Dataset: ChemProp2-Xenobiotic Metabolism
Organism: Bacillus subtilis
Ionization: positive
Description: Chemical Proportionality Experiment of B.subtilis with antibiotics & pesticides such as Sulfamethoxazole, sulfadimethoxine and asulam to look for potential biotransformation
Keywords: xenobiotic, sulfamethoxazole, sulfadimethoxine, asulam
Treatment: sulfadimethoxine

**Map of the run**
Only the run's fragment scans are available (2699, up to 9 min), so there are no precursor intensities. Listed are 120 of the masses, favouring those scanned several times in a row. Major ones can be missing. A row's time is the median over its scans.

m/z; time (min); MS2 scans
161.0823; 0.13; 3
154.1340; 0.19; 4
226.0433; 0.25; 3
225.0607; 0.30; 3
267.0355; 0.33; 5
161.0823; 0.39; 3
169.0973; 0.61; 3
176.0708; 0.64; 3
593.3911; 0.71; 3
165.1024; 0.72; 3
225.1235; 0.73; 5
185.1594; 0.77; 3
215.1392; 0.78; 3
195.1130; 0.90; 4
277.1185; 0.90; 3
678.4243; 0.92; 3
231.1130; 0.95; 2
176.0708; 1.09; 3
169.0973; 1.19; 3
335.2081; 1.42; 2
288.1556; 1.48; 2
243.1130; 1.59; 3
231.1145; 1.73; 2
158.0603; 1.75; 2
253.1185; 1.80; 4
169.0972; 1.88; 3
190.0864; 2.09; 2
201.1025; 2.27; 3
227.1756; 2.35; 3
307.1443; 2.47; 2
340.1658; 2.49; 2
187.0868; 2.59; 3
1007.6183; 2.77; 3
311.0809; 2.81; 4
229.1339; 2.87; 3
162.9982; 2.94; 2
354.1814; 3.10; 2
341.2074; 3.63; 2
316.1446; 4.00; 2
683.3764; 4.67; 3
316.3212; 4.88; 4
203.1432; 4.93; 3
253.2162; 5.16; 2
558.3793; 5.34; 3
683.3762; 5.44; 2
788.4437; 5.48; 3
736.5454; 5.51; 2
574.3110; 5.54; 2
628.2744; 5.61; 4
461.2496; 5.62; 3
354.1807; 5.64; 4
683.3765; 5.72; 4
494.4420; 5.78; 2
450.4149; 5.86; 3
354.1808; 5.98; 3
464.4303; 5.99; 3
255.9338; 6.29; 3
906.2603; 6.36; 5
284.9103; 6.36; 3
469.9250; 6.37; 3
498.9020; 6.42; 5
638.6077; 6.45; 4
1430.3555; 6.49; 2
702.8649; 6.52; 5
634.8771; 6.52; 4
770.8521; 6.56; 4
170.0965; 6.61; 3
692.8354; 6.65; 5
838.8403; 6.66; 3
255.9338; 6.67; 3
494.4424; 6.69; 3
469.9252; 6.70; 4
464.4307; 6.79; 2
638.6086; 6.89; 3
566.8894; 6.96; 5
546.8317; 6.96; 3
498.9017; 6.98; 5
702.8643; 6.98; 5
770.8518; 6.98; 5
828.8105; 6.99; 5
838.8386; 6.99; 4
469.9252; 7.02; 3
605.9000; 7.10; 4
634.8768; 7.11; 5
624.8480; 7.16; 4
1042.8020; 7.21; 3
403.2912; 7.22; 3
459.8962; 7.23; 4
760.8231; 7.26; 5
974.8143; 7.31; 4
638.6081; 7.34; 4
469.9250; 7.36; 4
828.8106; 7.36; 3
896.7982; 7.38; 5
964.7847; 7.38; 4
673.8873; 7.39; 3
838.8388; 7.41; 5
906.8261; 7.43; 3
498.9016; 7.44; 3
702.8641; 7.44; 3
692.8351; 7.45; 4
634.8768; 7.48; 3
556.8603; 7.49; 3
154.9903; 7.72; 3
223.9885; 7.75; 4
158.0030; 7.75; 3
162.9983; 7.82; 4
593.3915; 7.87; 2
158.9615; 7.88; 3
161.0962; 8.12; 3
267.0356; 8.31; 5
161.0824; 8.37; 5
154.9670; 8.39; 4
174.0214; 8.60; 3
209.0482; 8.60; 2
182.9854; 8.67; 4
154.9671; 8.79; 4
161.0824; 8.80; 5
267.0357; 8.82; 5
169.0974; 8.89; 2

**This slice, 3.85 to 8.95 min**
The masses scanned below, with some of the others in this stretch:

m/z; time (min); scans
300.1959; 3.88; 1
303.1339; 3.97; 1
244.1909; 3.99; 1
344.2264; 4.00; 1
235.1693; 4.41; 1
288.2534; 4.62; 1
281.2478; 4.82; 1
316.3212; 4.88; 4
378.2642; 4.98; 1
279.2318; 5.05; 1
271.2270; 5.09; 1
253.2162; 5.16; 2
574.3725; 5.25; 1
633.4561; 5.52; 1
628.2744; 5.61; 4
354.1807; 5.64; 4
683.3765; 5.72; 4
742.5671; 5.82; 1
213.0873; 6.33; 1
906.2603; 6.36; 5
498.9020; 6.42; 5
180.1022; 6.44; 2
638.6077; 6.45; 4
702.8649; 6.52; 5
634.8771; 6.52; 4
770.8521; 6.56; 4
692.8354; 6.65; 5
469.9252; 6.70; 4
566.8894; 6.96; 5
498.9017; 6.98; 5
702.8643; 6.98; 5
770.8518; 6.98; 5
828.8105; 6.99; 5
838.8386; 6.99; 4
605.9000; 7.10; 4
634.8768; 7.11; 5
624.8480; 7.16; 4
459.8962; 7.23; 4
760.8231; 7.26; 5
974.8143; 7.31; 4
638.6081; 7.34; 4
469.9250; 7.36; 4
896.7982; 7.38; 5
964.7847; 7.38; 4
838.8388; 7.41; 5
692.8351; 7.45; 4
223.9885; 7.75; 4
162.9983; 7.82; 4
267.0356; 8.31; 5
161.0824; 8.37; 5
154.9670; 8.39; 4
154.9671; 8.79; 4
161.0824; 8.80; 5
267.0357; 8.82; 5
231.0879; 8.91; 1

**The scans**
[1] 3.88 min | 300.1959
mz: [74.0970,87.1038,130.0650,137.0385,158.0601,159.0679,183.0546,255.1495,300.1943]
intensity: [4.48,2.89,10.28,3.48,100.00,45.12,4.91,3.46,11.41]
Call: Composition C19H26NO2+; not identified further.
Assigned peaks: 300.1943 C19H26NO2+ precursor | 159.0679 C10H9NO+• | 158.0601 C10H8NO+ (C9H18O lost) | 130.0650 C9H8N+ (C10H18O2 lost) | 74.0970 C4H12N+

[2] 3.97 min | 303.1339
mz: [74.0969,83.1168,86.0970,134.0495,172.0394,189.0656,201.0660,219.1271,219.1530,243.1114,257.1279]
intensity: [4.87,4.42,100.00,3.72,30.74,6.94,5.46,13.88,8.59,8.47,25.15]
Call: Ion C16H19N2O4+, likely [M+H]+ of C16H18N2O4; structure open. Likely class: Carboxylic acids and derivatives.
Assigned peaks: 201.0660 C11H9N2O2+ (C5H10O2 lost) | 189.0656 C10H9N2O2+ (C6H10O2 lost) | 172.0394 C10H6NO2+ (C6H13NO2 lost) | 86.0970 C5H12N+ | 74.0969 C4H12N+
Possible structures for C16H18N2O4 [M+H]+ (probability): CC(C)CC(NC(=O)C(C#N)=Cc1ccc(O)cc1)C(=O)O (in silico) (0.14) | CC(C)CC(N=Cc1nc(-c2ccccc2)oc1O)C(=O)O (0.04) | CCC(C)C(NC(=O)C(C#N)=Cc1ccc(O)cc1)C(=O)O (in silico) (0.04) | none of these (0.78)

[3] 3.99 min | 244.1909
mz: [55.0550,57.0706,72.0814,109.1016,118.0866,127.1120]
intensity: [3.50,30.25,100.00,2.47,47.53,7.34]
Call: Ion C13H26NO3+, likely [M+H]+ of C13H25NO3; structure open. Likely class: Carboxylic acids and derivatives.
Assigned peaks: 127.1120 C8H15O+ (C5H11NO2 lost) | 118.0866 C5H12NO2+ (C8H14O lost) | 72.0814 C4H10N+ (C9H16O3 lost) | 57.0706 C4H9+ (C9H17NO3 lost)
Possible structures for C13H25NO3 [M+H]+ (probability): 2-(octanoylamino)pentanoic acid, CCCCCCCC(=O)NC(CCC)C(=O)O (0.43) | Val-C8:0, CCCCCCCC(=O)NC(C(=O)O)C(C)C (0.11) | none of these (0.46)

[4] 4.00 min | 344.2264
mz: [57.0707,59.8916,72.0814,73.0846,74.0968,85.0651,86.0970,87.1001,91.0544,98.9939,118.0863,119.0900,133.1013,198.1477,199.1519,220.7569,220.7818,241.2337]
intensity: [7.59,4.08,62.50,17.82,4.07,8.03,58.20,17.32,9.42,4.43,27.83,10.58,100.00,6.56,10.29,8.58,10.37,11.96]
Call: Ion C17H31N2O5+, likely [M+H]+ of C17H30N2O5; structure open. Likely class: Carboxylic acids and derivatives. The selected precursor is its M+1 isotope peak.

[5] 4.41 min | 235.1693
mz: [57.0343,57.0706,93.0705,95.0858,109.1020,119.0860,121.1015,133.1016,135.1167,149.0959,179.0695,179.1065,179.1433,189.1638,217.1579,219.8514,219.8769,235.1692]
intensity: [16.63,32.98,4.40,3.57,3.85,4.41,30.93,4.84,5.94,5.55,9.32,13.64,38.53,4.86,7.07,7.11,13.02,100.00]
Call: Ion C15H23O2+, likely [M+H]+ of C15H22O2; structure open.
Assigned peaks: 235.1692 C15H23O2+ precursor | 189.1638 C14H21+ (CH2O2 lost) | 179.1433 C12H19O+ (C3H4O lost) | 179.1065 C11H15O2+ (C4H8 lost) | 149.0959 C10H13O+ (C5H10O lost) | 135.1167 C10H15+ (C5H8O2 lost) | 133.1016 C10H13+ (C5H10O2 lost) | 121.1015 C9H13+ (C6H10O2 lost) | 119.0860 C9H11+ (C6H12O2 lost) | 109.1020 C8H13+ (C7H10O2 lost) | 95.0858 C7H11+ (C8H12O2 lost) | 93.0705 C7H9+ (C8H14O2 lost) | 57.0706 C4H9+ (C11H14O2 lost) | 57.0343 C3H5O+ (C12H18O lost)

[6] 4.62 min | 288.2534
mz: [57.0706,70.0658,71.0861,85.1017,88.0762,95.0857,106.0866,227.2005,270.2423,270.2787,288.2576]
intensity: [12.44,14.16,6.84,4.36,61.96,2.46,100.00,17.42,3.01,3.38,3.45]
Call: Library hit: Lauryl diethanolamide; C16H33NO3; [M+H]+; C(O)CN(CCO)C(=O)CCCCCCCCCCC. Chain isomers are possible. Compound class: Fatty Acyls.
Assigned peaks: 270.2423 C16H32NO2+ (H2O lost) | 227.2005 C14H27O2+ (C2H7NO lost) | 106.0866 C4H12NO2+ (C12H22O lost) | 95.0857 C7H11+ | 88.0762 C4H10NO+ | 85.1017 C6H13+ | 71.0861 C5H11+ | 70.0658 C4H8N+ | 57.0706 C4H9+

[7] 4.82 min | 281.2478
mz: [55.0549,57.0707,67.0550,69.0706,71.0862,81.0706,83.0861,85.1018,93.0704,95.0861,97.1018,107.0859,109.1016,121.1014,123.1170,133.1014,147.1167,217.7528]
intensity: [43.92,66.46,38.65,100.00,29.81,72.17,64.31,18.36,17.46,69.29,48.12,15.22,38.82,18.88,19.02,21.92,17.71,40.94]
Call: Composition C18H33O2+; not identified further. Likely class: Fatty Acyls.
Assigned peaks: 147.1167 C11H15+ | 133.1014 C10H13+ | 123.1170 C9H15+ (C9H18O2 lost) | 121.1014 C9H13+ (C9H20O2 lost) | 109.1016 C8H13+ (C10H20O2 lost) | 107.0859 C8H11+ (C10H22O2 lost) | 97.1018 C7H13+ (C11H20O2 lost) | 95.0861 C7H11+ (C11H22O2 lost) | 93.0704 C7H9+ (C11H24O2 lost) | 85.1018 C6H13+ (C12H20O2 lost) | 83.0861 C6H11+ (C12H22O2 lost) | 81.0706 C6H9+ | 71.0862 C5H11+ | 69.0706 C5H9+ | 67.0550 C5H7+ | 57.0707 C4H9+ | 55.0549 C4H7+

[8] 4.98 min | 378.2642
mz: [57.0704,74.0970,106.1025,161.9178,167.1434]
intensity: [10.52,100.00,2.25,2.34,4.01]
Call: Composition C22H36NO4+; not identified further.
Assigned peaks: 167.1434 C11H19O+ | 74.0970 C4H12N+ | 57.0704 C4H9+
Possible structures for C22H35NO4 [M+H]+ (probability): p-nitrophenyl palmitate, CCCCCCCCCCCCCCCC(=O)Oc1ccc([N+](=O)[O-])cc1 (0.08) | 4-[11-(butylamino)-11-oxoundecoxy]benzoic acid, CCCCNC(=O)CCCCCCCCCCOc1ccc(C(=O)O)cc1 (0.07) | none of these (0.85)

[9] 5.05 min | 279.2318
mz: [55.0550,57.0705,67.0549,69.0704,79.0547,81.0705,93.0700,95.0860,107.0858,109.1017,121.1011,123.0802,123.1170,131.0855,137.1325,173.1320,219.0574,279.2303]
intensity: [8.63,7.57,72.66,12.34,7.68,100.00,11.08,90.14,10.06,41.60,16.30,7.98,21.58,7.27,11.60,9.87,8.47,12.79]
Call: Composition C18H31O2+; not identified further. Likely class: Fatty Acyls.
Assigned peaks: 279.2303 C18H31O2+ precursor | 137.1325 C10H17+ (C8H14O2 lost) | 131.0855 C10H11+ | 123.1170 C9H15+ (C9H16O2 lost) | 123.0802 C8H11O+ (C10H20O lost) | 121.1011 C9H13+ (C9H18O2 lost) | 109.1017 C8H13+ (C10H18O2 lost) | 107.0858 C8H11+ (C10H20O2 lost) | 95.0860 C7H11+ (C11H20O2 lost) | 93.0700 C7H9+ (C11H22O2 lost) | 81.0705 C6H9+ (C12H22O2 lost) | 79.0547 C6H7+ | 69.0704 C5H9+ | 67.0549 C5H7+ | 57.0705 C4H9+ | 55.0550 C4H7+

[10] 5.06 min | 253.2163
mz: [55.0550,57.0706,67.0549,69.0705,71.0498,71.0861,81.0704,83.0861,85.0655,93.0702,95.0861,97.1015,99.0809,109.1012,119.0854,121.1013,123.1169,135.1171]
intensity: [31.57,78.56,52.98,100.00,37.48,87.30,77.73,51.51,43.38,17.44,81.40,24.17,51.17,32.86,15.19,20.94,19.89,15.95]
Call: Composition C16H29O2+; not identified further. Likely class: Fatty Acyls.
Assigned peaks: 135.1171 C10H15+ (C6H14O2 lost) | 123.1169 C9H15+ (C7H14O2 lost) | 121.1013 C9H13+ (C7H16O2 lost) | 119.0854 C9H11+ | 109.1012 C8H13+ (C8H16O2 lost) | 99.0809 C6H11O+ (C10H18O lost) | 97.1015 C7H13+ (C9H16O2 lost) | 95.0861 C7H11+ (C9H18O2 lost) | 93.0702 C7H9+ (C9H20O2 lost) | 85.0655 C5H9O+ (C11H20O lost) | 83.0861 C6H11+ (C10H18O2 lost) | 81.0704 C6H9+ (C10H20O2 lost) | 71.0861 C5H11+ (C11H18O2 lost) | 71.0498 C4H7O+ (C12H22O lost) | 69.0705 C5H9+ (C11H20O2 lost) | 67.0549 C5H7+ (C11H22O2 lost) | 57.0706 C4H9+ (C12H20O2 lost) | 55.0550 C4H7+ (C12H22O2 lost)

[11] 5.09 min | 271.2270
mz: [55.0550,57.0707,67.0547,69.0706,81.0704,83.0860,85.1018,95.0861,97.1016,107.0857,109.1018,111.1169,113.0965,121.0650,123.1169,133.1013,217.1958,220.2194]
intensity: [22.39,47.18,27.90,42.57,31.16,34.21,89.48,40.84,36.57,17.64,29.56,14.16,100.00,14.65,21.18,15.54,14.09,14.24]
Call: Ion C16H31O3+, likely [M+H]+ of C16H30O3; structure open.
Assigned peaks: 217.1958 C16H25+ (3 H2O lost) | 133.1013 C10H13+ | 123.1169 C9H15+ (C7H16O3 lost) | 121.0650 C8H9O+ | 113.0965 C7H13O+ (C9H18O2 lost) | 111.1169 C8H15+ (C8H16O3 lost) | 109.1018 C8H13+ (C8H18O3 lost) | 107.0857 C8H11+ | 97.1016 C7H13+ (C9H18O3 lost) | 95.0861 C7H11+ (C9H20O3 lost) | 85.1018 C6H13+ (C10H18O3 lost) | 83.0860 C6H11+ (C10H20O3 lost) | 81.0704 C6H9+ (C10H22O3 lost) | 69.0706 C5H9+ | 67.0547 C5H7+ | 57.0707 C4H9+ | 55.0550 C4H7+

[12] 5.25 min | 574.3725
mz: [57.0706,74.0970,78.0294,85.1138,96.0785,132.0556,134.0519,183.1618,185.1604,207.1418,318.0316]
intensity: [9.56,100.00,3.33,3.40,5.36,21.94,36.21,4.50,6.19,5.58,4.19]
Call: Low-mass fragments fit 132.0556 C7H6N3+, 74.0970 C4H12N+.

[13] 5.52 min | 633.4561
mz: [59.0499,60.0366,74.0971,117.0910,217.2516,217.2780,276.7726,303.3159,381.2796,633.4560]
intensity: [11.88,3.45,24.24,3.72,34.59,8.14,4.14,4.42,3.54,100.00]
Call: Tentative composition C32H66NaO10+. This ion alone may not settle the call.

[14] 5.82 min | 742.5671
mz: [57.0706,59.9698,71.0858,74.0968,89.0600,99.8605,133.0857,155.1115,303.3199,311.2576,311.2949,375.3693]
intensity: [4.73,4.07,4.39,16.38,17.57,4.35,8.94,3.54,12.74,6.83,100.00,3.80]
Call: Ion C38H80NO12+, likely [M+NH4]+ of C38H76O12; structure open.
Assigned peaks: 311.2949 C20H39O2+ | 133.0857 C6H13O3+ | 89.0600 C4H9O2+ | 71.0858 C5H11+ | 57.0706 C4H9+
Possible structures for C38H76O12 [M+NH4]+ (probability): CCCCCCCCCCCCCCCCCC(=O)OCCOCCOCCOCCOCCOCCOCCOCCOCCOCCO (0.51) | none of these (0.49)

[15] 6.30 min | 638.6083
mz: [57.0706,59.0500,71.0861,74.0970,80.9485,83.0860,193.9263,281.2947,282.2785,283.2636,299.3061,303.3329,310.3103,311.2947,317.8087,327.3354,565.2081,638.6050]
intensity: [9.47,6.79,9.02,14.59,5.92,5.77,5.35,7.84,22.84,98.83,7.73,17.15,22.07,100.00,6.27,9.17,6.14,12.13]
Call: Composition C40H80NO4+; not identified further. A better scan would help confirm this.
Assigned peaks: 638.6050 C40H80NO4+ precursor | 311.2947 C20H39O2+ | 310.3103 C20H40NO+ | 283.2636 C18H35O2+ | 83.0860 C6H11+ | 71.0861 C5H11+ | 59.0500 C3H7O+ | 57.0706 C4H9+

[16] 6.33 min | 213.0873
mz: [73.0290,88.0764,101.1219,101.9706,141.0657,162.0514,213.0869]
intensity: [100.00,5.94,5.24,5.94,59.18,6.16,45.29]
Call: Composition C9H13N2O4+; not identified further.
Assigned peaks: 213.0869 C9H13N2O4+ precursor | 141.0657 C6H9N2O2+ (C3H4O2 lost) | 88.0764 C4H10NO+ (C5H3NO3 lost) | 73.0290 C3H5O2+ (C6H8N2O2 lost)

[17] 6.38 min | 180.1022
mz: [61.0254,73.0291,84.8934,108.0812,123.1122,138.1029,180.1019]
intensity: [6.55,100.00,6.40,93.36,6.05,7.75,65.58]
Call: Composition C10H14NO2+; not identified further.
Assigned peaks: 180.1019 C10H14NO2+ precursor | 108.0812 C7H10N+ (C3H4O2 lost) | 73.0291 C3H5O2+ (C7H9N lost)
Possible structures for C10H13NO2 [M+H]+ (probability): 3-hydroxy-N-(4-methylphenyl)propanamide, Cc1ccc(NC(=O)CCO)cc1 (0.10) | 5-(3-hydroxypropionyl)-2,3-dihydro-1H-pyrrolizine, O=C(CCO)c1ccc2n1CCC2 (0.03) | none of these (0.87)

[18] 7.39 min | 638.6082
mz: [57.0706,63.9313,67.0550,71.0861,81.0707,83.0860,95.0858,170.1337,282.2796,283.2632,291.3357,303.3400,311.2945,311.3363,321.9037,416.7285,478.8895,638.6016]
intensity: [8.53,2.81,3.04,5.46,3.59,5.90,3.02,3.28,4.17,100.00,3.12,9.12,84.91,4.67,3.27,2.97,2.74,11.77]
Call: Composition C40H80NO4+; not identified further.
Assigned peaks: 311.2945 C20H39O2+ | 283.2632 C18H35O2+ | 282.2796 C18H36NO+ | 83.0860 C6H11+ | 71.0861 C5H11+ | 57.0706 C4H9+

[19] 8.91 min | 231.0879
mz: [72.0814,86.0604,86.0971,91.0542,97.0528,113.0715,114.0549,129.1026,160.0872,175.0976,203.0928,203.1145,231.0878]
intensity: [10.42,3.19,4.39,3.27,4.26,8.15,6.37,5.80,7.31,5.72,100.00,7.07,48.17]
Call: Composition C11H11N4O2+; not identified further.
Assigned peaks: 231.0878 C11H11N4O2+ precursor | 203.0928 C10H11N4O+ (CO lost) | 175.0976 C9H11N4+ (C2O2 lost) | 160.0872 C9H10N3+ (C2HNO2 lost) | 114.0549 C5H8NO2+ (C6H3N3 lost)

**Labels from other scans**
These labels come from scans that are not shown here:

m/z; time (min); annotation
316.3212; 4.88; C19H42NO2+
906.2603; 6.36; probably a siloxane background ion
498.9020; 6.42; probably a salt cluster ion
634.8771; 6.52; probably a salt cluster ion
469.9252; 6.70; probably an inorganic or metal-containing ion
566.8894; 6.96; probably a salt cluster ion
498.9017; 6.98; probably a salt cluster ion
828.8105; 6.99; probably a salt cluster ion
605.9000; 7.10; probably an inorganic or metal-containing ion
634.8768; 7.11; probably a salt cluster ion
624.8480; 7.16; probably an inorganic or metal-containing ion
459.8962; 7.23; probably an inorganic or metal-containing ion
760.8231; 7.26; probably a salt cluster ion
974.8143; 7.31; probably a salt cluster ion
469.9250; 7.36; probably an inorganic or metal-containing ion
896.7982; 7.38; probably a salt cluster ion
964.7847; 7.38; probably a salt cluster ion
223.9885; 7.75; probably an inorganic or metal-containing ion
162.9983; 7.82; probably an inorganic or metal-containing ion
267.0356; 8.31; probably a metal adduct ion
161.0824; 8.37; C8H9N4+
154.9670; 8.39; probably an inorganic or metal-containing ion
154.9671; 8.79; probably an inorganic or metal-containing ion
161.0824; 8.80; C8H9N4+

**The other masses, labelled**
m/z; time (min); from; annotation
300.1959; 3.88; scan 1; C19H26NO2+
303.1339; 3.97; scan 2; probably C16H18N2O4 [M+H]+
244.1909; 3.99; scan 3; probably C13H25NO3 [M+H]+
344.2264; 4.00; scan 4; perhaps an isotope peak of C17H31N2O5+
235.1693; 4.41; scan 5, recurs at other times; probably C15H22O2 [M+H]+ (perhaps background, or a peak's tail)
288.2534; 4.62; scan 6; putatively Lauryl diethanolamide or an isomer, C16H33NO3 [M+H]+, usually a lab contaminant
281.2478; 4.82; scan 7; C18H33O2+
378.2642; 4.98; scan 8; C22H36NO4+
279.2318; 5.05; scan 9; C18H31O2+
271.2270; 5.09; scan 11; probably C16H30O3 [M+H]+
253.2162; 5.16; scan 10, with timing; probably [M+H-H2O]+ of the molecule that gives 271.2270 (C16H30O3)
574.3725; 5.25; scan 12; unassigned
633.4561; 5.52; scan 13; tentatively C32H66NaO10+
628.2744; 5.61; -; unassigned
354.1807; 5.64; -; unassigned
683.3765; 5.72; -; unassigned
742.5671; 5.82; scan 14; probably C38H76O12 [M+NH4]+
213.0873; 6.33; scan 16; C9H13N2O4+
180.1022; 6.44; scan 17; C10H14NO2+
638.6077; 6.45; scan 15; probably C40H80NO4+
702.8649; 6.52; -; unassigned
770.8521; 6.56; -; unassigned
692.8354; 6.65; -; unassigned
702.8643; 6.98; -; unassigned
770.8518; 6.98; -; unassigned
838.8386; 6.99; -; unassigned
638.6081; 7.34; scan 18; C40H80NO4+
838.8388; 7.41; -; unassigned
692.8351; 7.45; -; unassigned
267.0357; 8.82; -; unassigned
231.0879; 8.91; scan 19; C11H11N4O2+

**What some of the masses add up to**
- At 5.09 min, 2 masses probably come from one molecule, C16H30O3: 271.2270 [M+H]+ and 253.2162 [M+H-H2O]+.